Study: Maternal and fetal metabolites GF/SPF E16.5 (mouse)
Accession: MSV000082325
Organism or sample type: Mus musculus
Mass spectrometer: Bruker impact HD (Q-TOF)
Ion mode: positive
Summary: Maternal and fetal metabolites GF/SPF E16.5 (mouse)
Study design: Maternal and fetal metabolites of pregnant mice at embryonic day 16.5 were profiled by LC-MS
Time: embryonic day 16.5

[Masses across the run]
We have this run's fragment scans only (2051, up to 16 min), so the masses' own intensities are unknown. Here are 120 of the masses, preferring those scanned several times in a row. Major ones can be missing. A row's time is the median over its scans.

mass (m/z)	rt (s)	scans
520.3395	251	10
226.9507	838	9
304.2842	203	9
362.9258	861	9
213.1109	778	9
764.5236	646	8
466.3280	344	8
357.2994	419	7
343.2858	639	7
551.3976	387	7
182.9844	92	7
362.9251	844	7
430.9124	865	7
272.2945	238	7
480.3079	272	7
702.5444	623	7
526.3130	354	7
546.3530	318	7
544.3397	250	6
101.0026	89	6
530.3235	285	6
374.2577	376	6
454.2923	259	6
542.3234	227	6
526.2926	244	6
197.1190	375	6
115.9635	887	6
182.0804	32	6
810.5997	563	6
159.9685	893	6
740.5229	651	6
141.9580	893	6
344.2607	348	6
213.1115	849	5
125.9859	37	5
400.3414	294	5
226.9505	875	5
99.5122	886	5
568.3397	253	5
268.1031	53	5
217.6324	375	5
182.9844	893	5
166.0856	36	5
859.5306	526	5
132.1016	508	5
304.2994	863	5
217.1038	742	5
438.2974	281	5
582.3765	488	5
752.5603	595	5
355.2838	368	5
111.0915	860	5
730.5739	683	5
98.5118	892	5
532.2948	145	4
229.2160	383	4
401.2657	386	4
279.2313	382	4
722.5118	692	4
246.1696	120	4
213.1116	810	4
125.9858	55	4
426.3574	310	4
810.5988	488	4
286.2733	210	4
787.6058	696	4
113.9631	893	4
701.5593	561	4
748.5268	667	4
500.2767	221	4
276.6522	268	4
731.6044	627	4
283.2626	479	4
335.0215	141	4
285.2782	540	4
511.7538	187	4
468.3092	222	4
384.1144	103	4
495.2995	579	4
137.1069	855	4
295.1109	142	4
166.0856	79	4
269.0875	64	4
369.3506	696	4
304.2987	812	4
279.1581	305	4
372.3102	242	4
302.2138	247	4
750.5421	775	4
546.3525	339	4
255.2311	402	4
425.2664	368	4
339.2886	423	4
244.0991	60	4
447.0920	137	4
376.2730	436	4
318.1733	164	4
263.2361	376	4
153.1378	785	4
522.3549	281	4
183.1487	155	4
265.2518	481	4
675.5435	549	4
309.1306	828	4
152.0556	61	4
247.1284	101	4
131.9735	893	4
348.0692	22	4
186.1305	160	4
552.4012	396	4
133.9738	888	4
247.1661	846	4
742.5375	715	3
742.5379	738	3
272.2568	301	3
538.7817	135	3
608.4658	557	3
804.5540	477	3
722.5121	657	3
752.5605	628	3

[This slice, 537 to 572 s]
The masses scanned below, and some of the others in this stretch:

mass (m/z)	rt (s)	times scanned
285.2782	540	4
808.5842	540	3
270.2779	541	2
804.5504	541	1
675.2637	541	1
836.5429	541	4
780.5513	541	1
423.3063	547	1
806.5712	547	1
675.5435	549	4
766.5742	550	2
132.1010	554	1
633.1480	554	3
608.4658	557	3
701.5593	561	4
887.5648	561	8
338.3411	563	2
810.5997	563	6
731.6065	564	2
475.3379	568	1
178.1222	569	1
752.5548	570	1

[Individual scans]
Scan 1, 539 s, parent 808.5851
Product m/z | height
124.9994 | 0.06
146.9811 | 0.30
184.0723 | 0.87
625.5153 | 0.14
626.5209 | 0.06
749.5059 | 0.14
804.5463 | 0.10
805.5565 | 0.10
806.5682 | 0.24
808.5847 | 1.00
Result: Tentative composition C44H84NNaO8P+. Another ion of the same compound would help confirm this. Estimated probability 0.56.
Peak formulas, by exact mass:
- m/z 146.9811 C2H5NaO4P+
- m/z 749.5059 C41H75NaO8P+ loss of C3H9N
- m/z 808.5847 precursor

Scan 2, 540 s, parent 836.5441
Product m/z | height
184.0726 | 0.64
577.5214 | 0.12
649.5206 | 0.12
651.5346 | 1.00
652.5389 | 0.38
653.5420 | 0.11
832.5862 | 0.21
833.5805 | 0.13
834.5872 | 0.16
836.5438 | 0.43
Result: Ion C46H79NO10P+, likely [M+H]+ of C46H78NO10P; structure open. Estimated probability 0.95. Class: Glycerophospholipids.
Peak formulas, by exact mass:
- m/z 184.0726 C5H15NO4P+
- m/z 836.5438 precursor

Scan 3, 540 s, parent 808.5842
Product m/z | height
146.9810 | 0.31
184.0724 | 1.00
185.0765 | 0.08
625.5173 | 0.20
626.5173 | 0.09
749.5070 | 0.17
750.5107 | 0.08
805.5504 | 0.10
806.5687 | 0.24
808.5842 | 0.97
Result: Tentative composition C44H84NNaO8P+. Another ion of the same compound would help confirm this. Estimated probability 0.57.
Peak formulas, by exact mass:
- m/z 146.9810 C2H5NaO4P+
- m/z 749.5070 C41H75NaO8P+ loss of C3H9N
- m/z 808.5842 precursor

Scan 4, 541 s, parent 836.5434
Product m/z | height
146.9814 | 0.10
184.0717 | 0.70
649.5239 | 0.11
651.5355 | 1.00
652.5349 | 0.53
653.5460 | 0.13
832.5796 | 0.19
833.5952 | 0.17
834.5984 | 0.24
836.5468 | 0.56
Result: Ion formula C46H79NO10P+; adduct and structure open.

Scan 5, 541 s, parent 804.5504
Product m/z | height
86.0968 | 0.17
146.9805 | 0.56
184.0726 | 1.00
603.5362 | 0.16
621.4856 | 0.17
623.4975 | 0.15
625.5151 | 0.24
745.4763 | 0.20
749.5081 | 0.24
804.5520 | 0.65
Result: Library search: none. No formula scored well. Neutral losses: C3H9N to 745.4763. By mass alone: 86.0968 C5H12N+.

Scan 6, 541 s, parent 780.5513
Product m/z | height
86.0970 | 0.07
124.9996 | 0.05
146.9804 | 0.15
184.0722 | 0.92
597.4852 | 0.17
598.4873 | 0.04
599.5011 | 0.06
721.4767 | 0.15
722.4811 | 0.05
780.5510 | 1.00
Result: Tentative composition C42H80NNaO8P+. Estimated probability 0.62.
Peak formulas, by exact mass:
- m/z 86.0970 C5H12N+
- m/z 146.9804 C2H5NaO4P+
- m/z 721.4767 C39H71NaO8P+ loss of C3H9N
- m/z 780.5510 precursor

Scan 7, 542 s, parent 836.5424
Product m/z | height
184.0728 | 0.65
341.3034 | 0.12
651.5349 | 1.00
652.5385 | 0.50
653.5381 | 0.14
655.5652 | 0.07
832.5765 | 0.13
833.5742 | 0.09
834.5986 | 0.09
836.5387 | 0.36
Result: Ion C46H79NO10P+, likely [M+H]+ of C46H78NO10P; structure open. Estimated probability 0.95. Class: Glycerophospholipids.
Peak formulas, by exact mass:
- m/z 184.0728 C5H15NO4P+
- m/z 341.3034 C21H41O3+
- m/z 652.5385 C39H75NO4P+
- m/z 655.5652 C43H75O4+
- m/z 836.5387 precursor

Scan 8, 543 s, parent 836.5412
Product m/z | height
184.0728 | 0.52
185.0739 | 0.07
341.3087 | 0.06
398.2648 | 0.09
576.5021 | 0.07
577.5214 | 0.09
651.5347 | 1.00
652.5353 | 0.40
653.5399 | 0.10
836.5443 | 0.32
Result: Ion C46H79NO10P+, likely [M+H]+ of C46H78NO10P; structure open. Estimated probability 0.95.
Peak formulas, by exact mass:
- m/z 184.0728 C5H15NO4P+
- m/z 836.5443 precursor

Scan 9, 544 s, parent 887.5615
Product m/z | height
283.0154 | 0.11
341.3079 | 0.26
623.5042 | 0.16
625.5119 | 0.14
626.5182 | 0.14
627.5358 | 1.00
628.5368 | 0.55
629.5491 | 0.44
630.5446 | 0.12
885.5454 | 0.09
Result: Ion C47H84O13P+, likely [M+H]+ of C47H83O13P; structure open. Estimated probability 0.80.
Peak formulas, by exact mass:
- m/z 283.0154 C15H8O4P+
- m/z 627.5358 C41H71O4+
- m/z 628.5368 C41H72O4+•
- m/z 629.5491 C41H73O4+

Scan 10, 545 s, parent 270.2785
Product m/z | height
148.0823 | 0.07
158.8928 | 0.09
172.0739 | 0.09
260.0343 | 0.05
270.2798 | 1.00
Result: Tentative composition C17H36NO+.

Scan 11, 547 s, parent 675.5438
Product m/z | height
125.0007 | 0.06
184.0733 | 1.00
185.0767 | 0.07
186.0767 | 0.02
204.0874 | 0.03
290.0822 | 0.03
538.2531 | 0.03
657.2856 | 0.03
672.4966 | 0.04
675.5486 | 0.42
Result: [M+H]+ of SM 32:1;O2, C37H75N2O6P (rule-based lipid annotation).
Peak formulas, by exact mass:
- m/z 184.0733 C5H15NO4P+
- m/z 675.5486 precursor

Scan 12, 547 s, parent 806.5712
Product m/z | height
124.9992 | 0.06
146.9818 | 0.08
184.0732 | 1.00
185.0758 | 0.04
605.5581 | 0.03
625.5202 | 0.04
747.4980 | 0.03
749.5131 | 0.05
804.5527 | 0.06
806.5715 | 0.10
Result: Ion C46H81NO8P+, likely [M+H]+ of C46H80NO8P; structure open. Estimated probability 0.91.
Peak formulas, by exact mass:
- m/z 124.9992 C2H6O4P+
- m/z 184.0732 C5H15NO4P+
- m/z 749.5131 C43H74O8P+ loss of C3H7N
- m/z 806.5715 precursor

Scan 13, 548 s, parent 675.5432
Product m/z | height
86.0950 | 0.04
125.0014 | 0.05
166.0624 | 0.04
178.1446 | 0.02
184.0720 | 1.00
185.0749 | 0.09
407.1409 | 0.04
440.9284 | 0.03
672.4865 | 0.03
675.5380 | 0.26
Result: [M+H]+ of SM 32:1;O2, C37H75N2O6P (rule-based lipid annotation). Sum composition; the individual chains are not resolved.
Peak formulas, by exact mass:
- m/z 86.0950 C5H12N+
- m/z 184.0720 C5H15NO4P+
- m/z 675.5380 precursor

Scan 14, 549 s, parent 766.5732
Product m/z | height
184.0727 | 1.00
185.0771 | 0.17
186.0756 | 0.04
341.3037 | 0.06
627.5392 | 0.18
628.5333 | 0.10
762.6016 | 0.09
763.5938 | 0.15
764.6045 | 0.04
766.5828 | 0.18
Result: [M+H]+ of PC O-36:5, C44H80NO7P (rule-based lipid annotation).
Peak formulas, by exact mass:
- m/z 184.0727 C5H15NO4P+
- m/z 341.3037 C21H41O3+

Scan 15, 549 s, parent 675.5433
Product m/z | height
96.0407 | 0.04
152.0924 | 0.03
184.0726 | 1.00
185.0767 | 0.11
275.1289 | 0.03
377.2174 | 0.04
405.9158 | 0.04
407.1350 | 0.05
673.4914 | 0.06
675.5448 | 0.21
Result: Fragments are those of a sphingomyelin. Mass fits SM 32:1;O2, C37H75N2O6P, as [M+H]+.
Peak formulas, by exact mass:
- m/z 184.0726 C5H15NO4P+
- m/z 675.5448 precursor

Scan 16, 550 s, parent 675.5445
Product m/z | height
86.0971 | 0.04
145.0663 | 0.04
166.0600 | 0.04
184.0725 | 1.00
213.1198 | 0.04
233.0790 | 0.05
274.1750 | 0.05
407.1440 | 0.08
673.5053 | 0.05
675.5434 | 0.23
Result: Lipid: SM 32:1;O2 (C37H75N2O6P, [M+H]+).
Peak formulas, by exact mass:
- m/z 184.0725 C5H15NO4P+
- m/z 675.5434 precursor

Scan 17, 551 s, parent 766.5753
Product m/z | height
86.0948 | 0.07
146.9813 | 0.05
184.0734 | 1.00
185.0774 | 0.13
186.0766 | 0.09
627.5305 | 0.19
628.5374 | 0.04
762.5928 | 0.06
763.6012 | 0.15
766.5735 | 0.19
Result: Ion formula C44H81NO7P+; adduct and structure open. Estimated probability 0.99.
Peak formulas, by exact mass:
- m/z 86.0948 C5H12N+
- m/z 184.0734 C5H15NO4P+
- m/z 627.5305 C41H71O4+
- m/z 628.5374 C37H75NO4P+
- m/z 766.5735 precursor

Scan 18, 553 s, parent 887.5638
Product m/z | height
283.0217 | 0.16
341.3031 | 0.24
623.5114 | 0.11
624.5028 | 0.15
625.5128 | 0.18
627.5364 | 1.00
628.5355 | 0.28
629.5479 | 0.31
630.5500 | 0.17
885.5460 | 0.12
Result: Ion C47H84O13P+, likely [M+H]+ of C47H83O13P; structure open. Estimated probability 0.78.
Peak formulas, by exact mass:
- m/z 341.3031 C21H41O3+
- m/z 627.5364 C41H71O4+
- m/z 629.5479 C41H73O4+

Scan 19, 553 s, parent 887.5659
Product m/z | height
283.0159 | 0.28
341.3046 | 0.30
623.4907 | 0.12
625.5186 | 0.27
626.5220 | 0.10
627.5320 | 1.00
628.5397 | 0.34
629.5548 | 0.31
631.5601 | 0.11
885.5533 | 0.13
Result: A weak lead: PI 38:4, C47H83O13P, [M+H]+. Estimated probability 0.51.
Peak formulas, by exact mass:
- m/z 283.0159 C15H8O4P+
- m/z 341.3046 C21H41O3+
- m/z 627.5320 C41H71O4+
- m/z 628.5397 C41H72O4+•

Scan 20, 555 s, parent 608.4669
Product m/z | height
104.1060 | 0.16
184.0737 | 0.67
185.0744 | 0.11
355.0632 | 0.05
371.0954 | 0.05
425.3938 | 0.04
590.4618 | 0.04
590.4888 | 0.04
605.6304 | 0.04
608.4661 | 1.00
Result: Lipid: LPC 24:0 (C32H66NO7P, [M+H]+).
Peak formulas, by exact mass:
- m/z 104.1060 C5H14NO+
- m/z 608.4661 precursor

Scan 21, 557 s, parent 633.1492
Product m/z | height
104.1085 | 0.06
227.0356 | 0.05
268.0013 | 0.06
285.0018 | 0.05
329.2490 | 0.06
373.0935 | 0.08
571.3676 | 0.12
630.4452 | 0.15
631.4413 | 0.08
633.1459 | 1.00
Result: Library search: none. No formula scored well.

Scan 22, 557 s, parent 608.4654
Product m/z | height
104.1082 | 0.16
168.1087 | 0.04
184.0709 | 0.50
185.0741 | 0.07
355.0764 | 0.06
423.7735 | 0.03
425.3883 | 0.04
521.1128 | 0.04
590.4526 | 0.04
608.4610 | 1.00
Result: Ion formula C32H67NO7P+; adduct and structure open. A better scan would help confirm this.

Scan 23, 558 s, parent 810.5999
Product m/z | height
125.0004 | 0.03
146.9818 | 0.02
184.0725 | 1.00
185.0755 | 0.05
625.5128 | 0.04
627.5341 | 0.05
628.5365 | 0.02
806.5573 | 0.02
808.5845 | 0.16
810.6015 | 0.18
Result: Ion C46H85NO8P+, likely [M+H]+ of C46H84NO8P; structure open. Estimated probability 0.96. Class: Glycerophospholipids.
Peak formulas, by exact mass:
- m/z 184.0725 C5H15NO4P+
- m/z 627.5341 C41H71O4+
- m/z 810.6015 precursor

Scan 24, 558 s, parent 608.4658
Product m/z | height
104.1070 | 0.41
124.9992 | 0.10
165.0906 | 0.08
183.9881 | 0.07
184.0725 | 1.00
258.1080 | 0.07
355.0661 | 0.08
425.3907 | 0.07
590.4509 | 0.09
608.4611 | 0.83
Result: lysophosphatidylcholine; LPC 24:0; C32H66NO7P; [M+H]+.
Peak formulas, by exact mass:
- m/z 104.1070 C5H14NO+
- m/z 124.9992 C2H6O4P+
- m/z 165.0906 C10H13O2+
- m/z 184.0725 C5H15NO4P+
- m/z 258.1080 C8H21NO6P+
- m/z 590.4509 C32H65NO6P+ loss of H2O
- m/z 608.4611 precursor

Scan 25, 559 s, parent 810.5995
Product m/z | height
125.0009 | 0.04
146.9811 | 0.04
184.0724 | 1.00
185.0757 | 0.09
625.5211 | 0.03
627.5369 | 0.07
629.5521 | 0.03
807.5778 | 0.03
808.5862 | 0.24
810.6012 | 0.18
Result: Ion C46H85NO8P+, likely [M+H]+ of C46H84NO8P; structure open. Estimated probability 0.93. Class: Glycerophospholipids.
Peak formulas, by exact mass:
- m/z 184.0724 C5H15NO4P+
- m/z 810.6012 precursor

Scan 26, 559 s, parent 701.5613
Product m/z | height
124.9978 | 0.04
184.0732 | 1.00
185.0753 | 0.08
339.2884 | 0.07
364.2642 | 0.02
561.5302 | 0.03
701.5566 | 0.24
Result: Lipid: SM 34:2;O2 (C39H77N2O6P, [M+H]+).
Peak formulas, by exact mass:
- m/z 124.9978 C4HN2O3+
- m/z 184.0732 C5H15NO4P+
- m/z 339.2884 C21H39O3+
- m/z 701.5566 precursor

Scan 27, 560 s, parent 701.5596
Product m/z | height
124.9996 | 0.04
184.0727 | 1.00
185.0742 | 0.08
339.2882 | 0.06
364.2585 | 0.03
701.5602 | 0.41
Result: SM 34:2;O2, C39H77N2O6P, [M+H]+; sphingomyelin by its class-specific fragments.
Peak formulas, by exact mass:
- m/z 184.0727 C5H15NO4P+
- m/z 339.2882 C21H39O3+
- m/z 701.5602 precursor

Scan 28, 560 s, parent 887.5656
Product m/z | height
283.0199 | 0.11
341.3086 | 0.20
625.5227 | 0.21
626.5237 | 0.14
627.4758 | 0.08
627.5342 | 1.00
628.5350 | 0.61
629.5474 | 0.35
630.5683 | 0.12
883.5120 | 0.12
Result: Ion C47H84O13P+, likely [M+H]+ of C47H83O13P; structure open. Estimated probability 0.71. Class: Glycerophospholipids.
Peak formulas, by exact mass:
- m/z 283.0199 C8H12O9P+
- m/z 626.5237 C41H70O4+•
- m/z 627.5342 C41H71O4+
- m/z 629.5474 C41H73O4+

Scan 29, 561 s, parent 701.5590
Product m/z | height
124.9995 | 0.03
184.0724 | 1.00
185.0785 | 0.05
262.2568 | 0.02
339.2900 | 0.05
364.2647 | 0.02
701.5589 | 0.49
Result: [M+H]+ of SM 34:2;O2, C39H77N2O6P (rule-based lipid annotation).
Peak formulas, by exact mass:
- m/z 184.0724 C5H15NO4P+
- m/z 701.5589 precursor

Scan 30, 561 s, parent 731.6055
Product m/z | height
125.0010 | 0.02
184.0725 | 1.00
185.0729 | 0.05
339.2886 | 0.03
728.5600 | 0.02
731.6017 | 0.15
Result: sphingomyelin; SM 36:1;O2; C41H83N2O6P; [M+H]+. Only the total of carbons and double bonds is known.
Peak formulas, by exact mass:
- m/z 184.0725 C5H15NO4P+
- m/z 731.6017 precursor

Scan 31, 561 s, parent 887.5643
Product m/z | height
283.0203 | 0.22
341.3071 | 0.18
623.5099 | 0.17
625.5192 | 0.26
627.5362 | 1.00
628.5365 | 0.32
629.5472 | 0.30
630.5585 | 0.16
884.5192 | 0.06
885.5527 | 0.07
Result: Probably PI 38:4, C47H83O13P, as [M+H]+. Estimated probability 0.76.
Peak formulas, by exact mass:
- m/z 283.0203 C8H12O9P+
- m/z 625.5192 C41H69O4+
- m/z 627.5362 C41H71O4+
- m/z 629.5472 C41H73O4+
- m/z 630.5585 C41H74O4+•

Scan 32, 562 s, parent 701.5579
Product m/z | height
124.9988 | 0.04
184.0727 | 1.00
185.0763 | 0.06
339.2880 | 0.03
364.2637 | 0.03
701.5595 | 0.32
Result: sphingomyelin; SM 34:2;O2; C39H77N2O6P; [M+H]+. Only the total of carbons and double bonds is known.
Peak formulas, by exact mass:
- m/z 184.0727 C5H15NO4P+
- m/z 701.5595 precursor

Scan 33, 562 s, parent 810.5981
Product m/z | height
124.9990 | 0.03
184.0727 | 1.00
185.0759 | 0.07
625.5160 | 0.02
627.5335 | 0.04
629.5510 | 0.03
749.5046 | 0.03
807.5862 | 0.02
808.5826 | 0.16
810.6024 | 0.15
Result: Fragments are those of a phosphatidylcholine. Mass fits PC 38:4, C46H84NO8P, as [M+H]+.
Peak formulas, by exact mass:
- m/z 184.0727 C5H15NO4P+
- m/z 627.5335 C41H71O4+
- m/z 810.6024 precursor

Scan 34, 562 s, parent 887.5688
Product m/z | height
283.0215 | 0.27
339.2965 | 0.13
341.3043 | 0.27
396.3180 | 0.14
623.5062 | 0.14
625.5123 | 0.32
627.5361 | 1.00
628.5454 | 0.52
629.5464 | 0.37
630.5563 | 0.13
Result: Probably PI 38:4, C47H83O13P, as [M+H]+. A better scan would help confirm this. Estimated probability 0.70.
Peak formulas, by exact mass:
- m/z 341.3043 C21H41O3+
- m/z 623.5062 C34H71O9+
- m/z 627.5361 C41H71O4+
- m/z 629.5464 C41H73O4+
- m/z 630.5563 C41H74O4+•

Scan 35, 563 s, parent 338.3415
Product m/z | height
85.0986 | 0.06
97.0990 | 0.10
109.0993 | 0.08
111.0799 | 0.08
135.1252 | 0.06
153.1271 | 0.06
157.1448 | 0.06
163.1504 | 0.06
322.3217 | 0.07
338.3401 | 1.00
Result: Ion C22H44NO+, likely [M+H]+ of C22H43NO; structure open.

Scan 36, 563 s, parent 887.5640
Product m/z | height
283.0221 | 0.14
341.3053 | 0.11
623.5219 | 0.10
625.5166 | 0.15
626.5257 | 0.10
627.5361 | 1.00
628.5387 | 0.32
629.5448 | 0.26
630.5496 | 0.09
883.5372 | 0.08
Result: Probably PI 38:4, C47H83O13P, as [M+H]+. Estimated probability 0.78.
Peak formulas, by exact mass:
- m/z 341.3053 C21H41O3+
- m/z 623.5219 C38H71O6+
- m/z 626.5257 C41H70O4+•
- m/z 627.5361 C41H71O4+
- m/z 629.5448 C41H73O4+

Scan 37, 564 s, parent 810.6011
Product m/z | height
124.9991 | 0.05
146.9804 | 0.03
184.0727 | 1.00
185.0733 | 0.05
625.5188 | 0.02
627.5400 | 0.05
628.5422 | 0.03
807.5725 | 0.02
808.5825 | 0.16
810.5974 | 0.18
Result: Ion C46H85NO8P+, likely [M+H]+ of C46H84NO8P; structure open. Estimated probability 0.93. Class: Glycerophospholipids.
Peak formulas, by exact mass:
- m/z 124.9991 C2H6O4P+
- m/z 184.0727 C5H15NO4P+
- m/z 810.5974 precursor

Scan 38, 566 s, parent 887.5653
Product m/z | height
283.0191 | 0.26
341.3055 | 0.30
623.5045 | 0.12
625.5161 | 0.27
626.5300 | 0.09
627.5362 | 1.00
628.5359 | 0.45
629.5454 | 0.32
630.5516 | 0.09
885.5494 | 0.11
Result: A weak lead: PI 38:4, C47H83O13P, [M+H]+. Estimated probability 0.52.
Peak formulas, by exact mass:
- m/z 283.0191 C8H12O9P+
- m/z 341.3055 C21H41O3+
- m/z 627.5362 C41H71O4+
- m/z 629.5454 C41H73O4+

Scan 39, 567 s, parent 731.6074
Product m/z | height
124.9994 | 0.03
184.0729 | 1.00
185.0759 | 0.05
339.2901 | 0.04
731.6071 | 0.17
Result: Lipid: SM 36:1;O2 (C41H83N2O6P, [M+H]+).
Peak formulas, by exact mass:
- m/z 184.0729 C5H15NO4P+
- m/z 731.6071 precursor

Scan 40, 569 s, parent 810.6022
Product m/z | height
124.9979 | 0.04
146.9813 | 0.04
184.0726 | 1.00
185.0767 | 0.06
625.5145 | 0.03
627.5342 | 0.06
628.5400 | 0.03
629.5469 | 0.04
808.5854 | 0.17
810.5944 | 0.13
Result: Ion C46H85NO8P+, likely [M+H]+ of C46H84NO8P; structure open. Estimated probability 0.94. Class: Glycerophospholipids.
Peak formulas, by exact mass:
- m/z 184.0726 C5H15NO4P+
- m/z 627.5342 C41H71O4+
- m/z 629.5469 C41H73O4+
- m/z 810.5944 precursor

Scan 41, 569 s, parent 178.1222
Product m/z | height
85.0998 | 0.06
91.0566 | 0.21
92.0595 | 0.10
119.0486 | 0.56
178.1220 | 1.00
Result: Ion formula C11H16NO+; adduct and structure open. Estimated probability 0.99.
Peak formulas, by exact mass:
- m/z 85.0998 C6H13+ loss of C5H3NO
- m/z 119.0486 C8H7O+ loss of C3H9N
- m/z 178.1220 precursor

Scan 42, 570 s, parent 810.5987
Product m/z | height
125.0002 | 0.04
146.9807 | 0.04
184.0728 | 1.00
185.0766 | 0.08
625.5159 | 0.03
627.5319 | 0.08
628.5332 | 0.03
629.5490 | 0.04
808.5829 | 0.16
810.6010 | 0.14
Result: Ion C46H85NO8P+, likely [M+H]+ of C46H84NO8P; structure open. Estimated probability 0.96. Class: Glycerophospholipids.
Peak formulas, by exact mass:
- m/z 125.0002 C2H6O4P+
- m/z 184.0728 C5H15NO4P+
- m/z 627.5319 C41H71O4+
- m/z 810.6010 precursor

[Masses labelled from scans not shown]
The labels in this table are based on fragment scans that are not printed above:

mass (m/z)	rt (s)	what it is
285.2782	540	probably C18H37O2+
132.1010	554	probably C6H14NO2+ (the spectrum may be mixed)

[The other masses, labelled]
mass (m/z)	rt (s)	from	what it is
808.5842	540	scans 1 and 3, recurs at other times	tentatively C44H84NNaO8P+ (perhaps background, or a peak's tail)
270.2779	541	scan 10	tentatively C17H36NO+
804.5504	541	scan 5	unassigned
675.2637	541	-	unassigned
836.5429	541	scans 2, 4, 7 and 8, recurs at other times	probably C46H78NO10P [M+H]+ (perhaps background, or a peak's tail)
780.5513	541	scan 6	tentatively C42H80NNaO8P+
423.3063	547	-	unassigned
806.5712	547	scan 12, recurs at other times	probably C46H80NO8P [M+H]+ (perhaps background, or a peak's tail)
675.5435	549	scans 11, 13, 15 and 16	SM 32:1;O2, C37H75N2O6P [M+H]+
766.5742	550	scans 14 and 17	PC O-36:5, C44H80NO7P [M+H]+
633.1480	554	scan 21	unassigned
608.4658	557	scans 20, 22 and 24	LPC 24:0, C32H66NO7P [M+H]+
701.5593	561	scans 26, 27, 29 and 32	SM 34:2;O2, C39H77N2O6P [M+H]+
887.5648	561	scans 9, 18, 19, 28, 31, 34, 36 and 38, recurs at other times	likely PI 38:4, C47H83O13P [M+H]+ (perhaps background, or a peak's tail)
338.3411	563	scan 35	probably C22H43NO [M+H]+
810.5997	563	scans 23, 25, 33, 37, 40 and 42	PC 38:4, C46H84NO8P [M+H]+
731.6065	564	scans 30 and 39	SM 36:1;O2, C41H83N2O6P [M+H]+
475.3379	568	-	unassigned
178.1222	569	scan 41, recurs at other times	C11H16NO+ (perhaps background, or a peak's tail)
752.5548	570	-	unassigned